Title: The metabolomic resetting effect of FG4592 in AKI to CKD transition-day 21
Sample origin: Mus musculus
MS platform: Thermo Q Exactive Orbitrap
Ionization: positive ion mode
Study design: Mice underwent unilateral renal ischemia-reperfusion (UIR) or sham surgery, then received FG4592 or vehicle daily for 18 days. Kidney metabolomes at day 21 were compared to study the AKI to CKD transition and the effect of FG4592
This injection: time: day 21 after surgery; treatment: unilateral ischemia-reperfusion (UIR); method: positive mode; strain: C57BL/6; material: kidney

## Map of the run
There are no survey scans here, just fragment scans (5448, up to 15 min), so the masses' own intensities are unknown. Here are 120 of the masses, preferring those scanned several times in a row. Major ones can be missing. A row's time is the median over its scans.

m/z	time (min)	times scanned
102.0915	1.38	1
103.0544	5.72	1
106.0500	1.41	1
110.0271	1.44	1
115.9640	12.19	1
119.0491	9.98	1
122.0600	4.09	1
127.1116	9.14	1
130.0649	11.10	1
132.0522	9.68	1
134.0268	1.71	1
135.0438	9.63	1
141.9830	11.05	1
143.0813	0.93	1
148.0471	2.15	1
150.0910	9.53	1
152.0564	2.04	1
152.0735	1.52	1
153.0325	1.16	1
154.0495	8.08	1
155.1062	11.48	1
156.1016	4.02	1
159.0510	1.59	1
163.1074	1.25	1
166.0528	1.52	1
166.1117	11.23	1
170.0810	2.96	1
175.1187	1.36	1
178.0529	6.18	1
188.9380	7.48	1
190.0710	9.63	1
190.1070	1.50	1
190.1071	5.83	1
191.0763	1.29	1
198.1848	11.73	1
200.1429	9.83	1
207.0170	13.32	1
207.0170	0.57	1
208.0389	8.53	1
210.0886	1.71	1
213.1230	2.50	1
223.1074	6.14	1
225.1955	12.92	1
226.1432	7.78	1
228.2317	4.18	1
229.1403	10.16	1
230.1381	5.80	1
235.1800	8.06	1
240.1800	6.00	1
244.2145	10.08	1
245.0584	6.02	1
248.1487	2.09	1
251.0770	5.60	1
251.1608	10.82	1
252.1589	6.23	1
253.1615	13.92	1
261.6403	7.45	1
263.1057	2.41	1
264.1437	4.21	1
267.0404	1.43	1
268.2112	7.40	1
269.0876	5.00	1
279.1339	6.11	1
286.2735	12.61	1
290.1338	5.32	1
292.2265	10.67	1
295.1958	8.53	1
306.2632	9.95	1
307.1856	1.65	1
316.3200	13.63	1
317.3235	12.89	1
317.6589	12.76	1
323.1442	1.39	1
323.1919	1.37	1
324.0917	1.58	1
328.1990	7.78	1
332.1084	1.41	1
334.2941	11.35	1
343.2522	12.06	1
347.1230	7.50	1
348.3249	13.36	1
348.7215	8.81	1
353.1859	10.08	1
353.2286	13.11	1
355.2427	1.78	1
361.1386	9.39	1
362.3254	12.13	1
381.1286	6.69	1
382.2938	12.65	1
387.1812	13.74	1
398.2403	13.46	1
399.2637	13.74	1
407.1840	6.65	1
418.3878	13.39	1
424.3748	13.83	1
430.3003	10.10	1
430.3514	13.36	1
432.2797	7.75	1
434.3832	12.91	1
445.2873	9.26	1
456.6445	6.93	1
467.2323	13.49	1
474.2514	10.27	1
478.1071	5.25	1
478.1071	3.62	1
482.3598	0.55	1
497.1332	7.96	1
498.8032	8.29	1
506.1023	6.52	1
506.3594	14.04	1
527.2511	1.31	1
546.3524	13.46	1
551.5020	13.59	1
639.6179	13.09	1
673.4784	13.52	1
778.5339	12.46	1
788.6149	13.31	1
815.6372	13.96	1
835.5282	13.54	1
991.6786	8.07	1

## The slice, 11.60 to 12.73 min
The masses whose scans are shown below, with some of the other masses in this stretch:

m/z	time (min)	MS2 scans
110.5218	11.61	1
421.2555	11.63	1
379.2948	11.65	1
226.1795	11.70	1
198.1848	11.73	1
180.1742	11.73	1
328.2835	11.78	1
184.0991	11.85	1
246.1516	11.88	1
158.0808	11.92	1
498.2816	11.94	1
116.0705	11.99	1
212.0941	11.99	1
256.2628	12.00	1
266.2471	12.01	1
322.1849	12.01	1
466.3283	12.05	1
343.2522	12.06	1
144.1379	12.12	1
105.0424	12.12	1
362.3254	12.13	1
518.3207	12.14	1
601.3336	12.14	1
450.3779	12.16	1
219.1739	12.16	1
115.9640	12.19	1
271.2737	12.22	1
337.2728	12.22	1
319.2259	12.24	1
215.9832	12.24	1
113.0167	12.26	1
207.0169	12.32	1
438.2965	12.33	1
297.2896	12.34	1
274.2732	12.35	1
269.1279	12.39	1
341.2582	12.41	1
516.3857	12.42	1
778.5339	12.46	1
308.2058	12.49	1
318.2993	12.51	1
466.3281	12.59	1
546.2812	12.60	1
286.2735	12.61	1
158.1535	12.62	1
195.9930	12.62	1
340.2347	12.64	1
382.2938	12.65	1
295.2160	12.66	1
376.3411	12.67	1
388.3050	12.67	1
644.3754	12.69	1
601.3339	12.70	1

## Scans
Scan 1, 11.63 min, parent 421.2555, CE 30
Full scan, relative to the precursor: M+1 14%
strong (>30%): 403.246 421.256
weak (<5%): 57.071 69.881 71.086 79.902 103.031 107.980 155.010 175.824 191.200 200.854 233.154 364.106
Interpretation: Best ion formula, uncertain: C22H38NaO6+.
Peak formulas, by exact mass: 57.071 C4H9+; 71.086 C5H11+; 233.154 C15H21O2+; 403.246 C22H36NaO5+ (H2O lost); 421.256 C22H38NaO6+ (precursor)

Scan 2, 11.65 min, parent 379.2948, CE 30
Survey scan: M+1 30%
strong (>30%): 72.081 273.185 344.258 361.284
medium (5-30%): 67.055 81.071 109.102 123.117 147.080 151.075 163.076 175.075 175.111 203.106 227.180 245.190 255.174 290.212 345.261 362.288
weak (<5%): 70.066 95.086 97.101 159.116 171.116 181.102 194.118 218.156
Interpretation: C22H39N2O3+; most likely C22H38N2O3 as [M+H]+. No structure assigned.
Peak formulas, by exact mass: 67.055 C5H7+; 70.066 C4H8N+; 72.081 C4H10N+; 81.071 C6H9+; 97.101 C7H13+; 109.102 C8H13+; 123.117 C9H15+; 147.080 C10H11O+; 151.075 C9H11O2+; 163.076 C10H11O2+; 171.116 C13H15+; 175.075 C11H11O2+; 175.111 C12H15O+; 194.118 C11H16NO2+; 203.106 C13H15O2+; 245.190 C17H25O+; 290.212 C18H28NO2+ (C4H11NO lost); 344.258 C22H34NO2+ (H2O + NH3 lost)

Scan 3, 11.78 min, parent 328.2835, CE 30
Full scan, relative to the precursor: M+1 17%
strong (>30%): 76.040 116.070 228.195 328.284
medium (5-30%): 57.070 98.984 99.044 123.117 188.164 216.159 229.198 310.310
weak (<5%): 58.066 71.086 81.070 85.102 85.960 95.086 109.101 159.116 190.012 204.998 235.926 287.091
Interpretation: By mass alone: 123.117 C9H15+, 116.070 C5H10NO2+, 99.044 C5H7O2+, 76.040 C2H6NO2+, 57.070 C4H9+. No formula scored well. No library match.

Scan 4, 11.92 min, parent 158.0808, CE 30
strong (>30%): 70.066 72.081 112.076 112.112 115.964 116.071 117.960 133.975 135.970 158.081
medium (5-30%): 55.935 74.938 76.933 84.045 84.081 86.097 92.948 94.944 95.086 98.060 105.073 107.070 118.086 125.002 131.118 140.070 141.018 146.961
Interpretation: Ion formula C7H12NO3+; adduct and structure open. The spectrum may be mixed.

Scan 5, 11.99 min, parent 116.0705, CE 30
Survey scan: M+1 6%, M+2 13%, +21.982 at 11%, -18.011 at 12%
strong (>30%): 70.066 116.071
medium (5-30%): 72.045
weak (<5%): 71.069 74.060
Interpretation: C5H10NO2+; most likely C5H9NO2 as [M+H]+. No structure assigned. Likely class: Carboxylic acids and derivatives.
Possible structures for C5H9NO2 [M+H]+ (probability): Proline, O=C(O)C1CCCN1 45%; not listed 55%
Peak formulas, by exact mass: 70.066 C4H8N+ (CH2O2 lost); 72.045 C3H6NO+ (C2H4O lost); 116.071 C5H10NO2+ (precursor)

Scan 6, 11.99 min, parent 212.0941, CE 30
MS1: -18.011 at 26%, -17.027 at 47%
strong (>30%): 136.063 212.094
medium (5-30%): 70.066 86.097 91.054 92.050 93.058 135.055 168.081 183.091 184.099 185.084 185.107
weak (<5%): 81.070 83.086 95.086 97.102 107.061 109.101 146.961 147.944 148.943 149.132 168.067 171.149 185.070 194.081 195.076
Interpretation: Mass differences fit CO to 184.099. By mass alone: 107.061 C6H7N2+, 95.086 C7H11+, 92.050 C6H6N+, 91.054 C7H7+, 86.097 C5H12N+, 83.086 C6H11+, 70.066 C4H8N+. No formula scored well. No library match.

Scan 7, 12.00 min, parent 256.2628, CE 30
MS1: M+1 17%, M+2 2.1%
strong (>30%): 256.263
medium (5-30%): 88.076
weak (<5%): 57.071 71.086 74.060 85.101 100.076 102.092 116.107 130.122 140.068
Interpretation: Likely Palmitamide, CCCCCCCCCCCCCCCC(N)=O or a close isomer (C16H33NO, [M+H]+).
Peak formulas, by exact mass: 57.071 C4H9+; 71.086 C5H11+; 74.060 C3H8NO+; 85.101 C6H13+; 88.076 C4H10NO+; 100.076 C5H10NO+; 102.092 C5H12NO+; 116.107 C6H14NO+; 130.122 C7H16NO+; 256.263 C16H34NO+ (precursor)

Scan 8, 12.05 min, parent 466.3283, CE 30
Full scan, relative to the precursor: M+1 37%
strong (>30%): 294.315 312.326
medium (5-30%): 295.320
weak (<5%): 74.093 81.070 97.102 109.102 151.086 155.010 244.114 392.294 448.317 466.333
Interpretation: Ion formula C23H49NO6P+; adduct and structure open.

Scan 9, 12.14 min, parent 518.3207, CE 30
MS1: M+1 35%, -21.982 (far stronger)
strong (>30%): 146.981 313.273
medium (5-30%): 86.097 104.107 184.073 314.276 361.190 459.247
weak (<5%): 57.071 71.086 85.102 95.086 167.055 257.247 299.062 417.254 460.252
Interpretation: A weak lead: LPC 16:0, C24H50NO7P, [M+Na]+.
Peak formulas, by exact mass: 86.097 C5H12N+; 104.107 C5H14NO+; 146.981 C2H5NaO4P+

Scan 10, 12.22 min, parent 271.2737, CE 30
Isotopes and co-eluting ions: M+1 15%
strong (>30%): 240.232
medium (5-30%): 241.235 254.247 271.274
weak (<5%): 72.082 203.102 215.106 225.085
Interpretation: C16H35N2O+; most likely C16H34N2O as [M+H]+. No structure assigned.
Peak formulas, by exact mass: 240.232 C15H30NO+ (CH5N lost); 254.247 C16H32NO+ (NH3 lost); 271.274 C16H35N2O+ (precursor)

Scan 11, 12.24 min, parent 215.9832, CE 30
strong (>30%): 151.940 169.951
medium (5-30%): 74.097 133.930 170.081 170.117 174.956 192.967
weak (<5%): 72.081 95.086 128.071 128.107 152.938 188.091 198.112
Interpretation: Likely inorganic or metal-containing ion.

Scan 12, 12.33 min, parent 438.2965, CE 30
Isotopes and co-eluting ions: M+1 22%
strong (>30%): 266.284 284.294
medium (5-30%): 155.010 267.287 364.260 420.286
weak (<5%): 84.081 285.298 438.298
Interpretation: Ion formula C21H45NO6P+; adduct and structure open.

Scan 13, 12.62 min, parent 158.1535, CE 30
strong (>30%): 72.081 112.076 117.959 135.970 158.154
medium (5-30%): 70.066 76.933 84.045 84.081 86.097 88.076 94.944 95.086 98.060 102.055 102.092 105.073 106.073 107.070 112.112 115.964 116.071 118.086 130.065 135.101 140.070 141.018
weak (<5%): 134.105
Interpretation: C9H20NO+; most likely C9H19NO as [M+H]+. No structure assigned.

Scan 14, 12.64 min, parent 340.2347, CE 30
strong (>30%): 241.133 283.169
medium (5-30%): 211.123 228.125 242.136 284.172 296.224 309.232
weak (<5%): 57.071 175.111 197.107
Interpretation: Best ion formula, uncertain: C23H31O2+. The selected precursor is its M+1 isotope peak. The spectrum may be mixed.

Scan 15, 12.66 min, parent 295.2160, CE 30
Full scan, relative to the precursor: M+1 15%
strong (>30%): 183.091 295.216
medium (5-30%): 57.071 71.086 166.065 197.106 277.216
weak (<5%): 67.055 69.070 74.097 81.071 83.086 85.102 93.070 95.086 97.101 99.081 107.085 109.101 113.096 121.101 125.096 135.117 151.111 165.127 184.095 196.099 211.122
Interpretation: By mass alone: 135.117 C10H15+, 121.101 C9H13+, 109.101 C8H13+, 107.085 C8H11+, 97.101 C7H13+, 95.086 C7H11+, 93.070 C7H9+, 85.102 C6H13+, 83.086 C6H11+, 81.071 C6H9+, 74.097 C4H12N+, 71.086 C5H11+, 69.070 C5H9+, 67.055 C5H7+. Candidate ion formulas, none certain: C20H27N2+ 0.49. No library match.

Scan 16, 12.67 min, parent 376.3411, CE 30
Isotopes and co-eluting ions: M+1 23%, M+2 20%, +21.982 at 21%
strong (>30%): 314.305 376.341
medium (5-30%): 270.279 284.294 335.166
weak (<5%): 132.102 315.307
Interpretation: Ion formula C21H46NO4+; adduct and structure open.

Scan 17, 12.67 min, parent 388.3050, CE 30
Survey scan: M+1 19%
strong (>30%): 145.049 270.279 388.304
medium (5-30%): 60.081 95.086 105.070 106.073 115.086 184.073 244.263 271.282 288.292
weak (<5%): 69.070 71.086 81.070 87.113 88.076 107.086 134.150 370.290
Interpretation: By mass alone: 105.070 C8H9+, 95.086 C7H11+. No formula scored well. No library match.

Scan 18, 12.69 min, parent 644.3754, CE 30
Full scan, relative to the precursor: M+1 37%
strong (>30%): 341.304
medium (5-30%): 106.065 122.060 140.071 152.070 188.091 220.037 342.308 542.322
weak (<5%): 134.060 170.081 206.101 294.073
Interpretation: C29H59NO12P+; most likely C29H58NO12P as [M+H]+. No structure assigned.

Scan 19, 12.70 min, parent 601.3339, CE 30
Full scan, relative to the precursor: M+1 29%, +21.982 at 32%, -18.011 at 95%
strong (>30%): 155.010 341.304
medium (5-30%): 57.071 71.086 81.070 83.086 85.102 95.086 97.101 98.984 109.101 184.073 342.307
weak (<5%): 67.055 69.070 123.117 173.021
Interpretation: Ion formula C27H54O12P+; adduct and structure open.

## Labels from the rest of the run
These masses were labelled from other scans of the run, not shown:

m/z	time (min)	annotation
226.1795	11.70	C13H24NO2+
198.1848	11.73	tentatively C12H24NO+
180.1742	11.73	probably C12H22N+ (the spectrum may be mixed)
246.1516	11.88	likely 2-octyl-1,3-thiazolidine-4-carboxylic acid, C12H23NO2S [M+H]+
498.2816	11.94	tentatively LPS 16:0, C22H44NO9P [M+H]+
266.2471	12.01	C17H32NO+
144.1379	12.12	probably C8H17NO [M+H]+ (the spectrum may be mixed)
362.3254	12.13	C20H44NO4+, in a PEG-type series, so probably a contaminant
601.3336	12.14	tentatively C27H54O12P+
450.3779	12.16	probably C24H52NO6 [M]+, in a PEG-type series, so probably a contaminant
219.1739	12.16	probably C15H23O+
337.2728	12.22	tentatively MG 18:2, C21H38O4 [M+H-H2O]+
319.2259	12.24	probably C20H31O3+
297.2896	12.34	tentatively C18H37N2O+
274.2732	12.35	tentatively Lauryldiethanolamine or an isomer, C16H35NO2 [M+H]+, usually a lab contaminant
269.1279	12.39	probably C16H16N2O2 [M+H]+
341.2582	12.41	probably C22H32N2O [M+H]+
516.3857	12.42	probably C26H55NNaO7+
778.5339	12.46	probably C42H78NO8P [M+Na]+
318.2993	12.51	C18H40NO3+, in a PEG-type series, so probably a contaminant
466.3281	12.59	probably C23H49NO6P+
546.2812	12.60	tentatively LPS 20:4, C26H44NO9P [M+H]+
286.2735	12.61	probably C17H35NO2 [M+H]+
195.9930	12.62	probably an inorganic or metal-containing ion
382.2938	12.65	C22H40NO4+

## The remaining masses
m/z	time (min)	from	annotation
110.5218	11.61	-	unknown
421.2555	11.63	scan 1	tentatively C22H38NaO6+
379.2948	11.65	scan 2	probably C22H38N2O3 [M+H]+
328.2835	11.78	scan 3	unknown
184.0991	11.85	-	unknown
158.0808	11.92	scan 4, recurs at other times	probably C7H12NO3+ (the spectrum may be mixed) (perhaps background, or a peak's tail)
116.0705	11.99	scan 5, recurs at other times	probably C5H9NO2 [M+H]+ (perhaps background, or a peak's tail)
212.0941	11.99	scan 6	unknown
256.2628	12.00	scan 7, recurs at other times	likely Palmitamide or an isomer, C16H33NO [M+H]+, usually a lab contaminant (perhaps background, or a peak's tail)
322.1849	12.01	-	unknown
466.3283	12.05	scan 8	probably C23H49NO6P+
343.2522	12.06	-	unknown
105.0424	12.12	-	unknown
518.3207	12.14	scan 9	tentatively LPC 16:0, C24H50NO7P [M+Na]+
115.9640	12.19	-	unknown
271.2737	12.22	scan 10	probably C16H34N2O [M+H]+
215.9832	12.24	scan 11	probably an inorganic or metal-containing ion
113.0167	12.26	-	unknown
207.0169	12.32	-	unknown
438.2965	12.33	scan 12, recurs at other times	probably C21H45NO6P+ (perhaps background, or a peak's tail)
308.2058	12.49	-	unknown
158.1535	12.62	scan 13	probably C9H19NO [M+H]+
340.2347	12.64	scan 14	perhaps an isotope peak of C23H31O2+
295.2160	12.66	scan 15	unknown
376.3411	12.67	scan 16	probably C21H46NO4+
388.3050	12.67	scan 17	unknown
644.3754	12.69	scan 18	probably C29H58NO12P [M+H]+
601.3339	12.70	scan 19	probably C27H54O12P+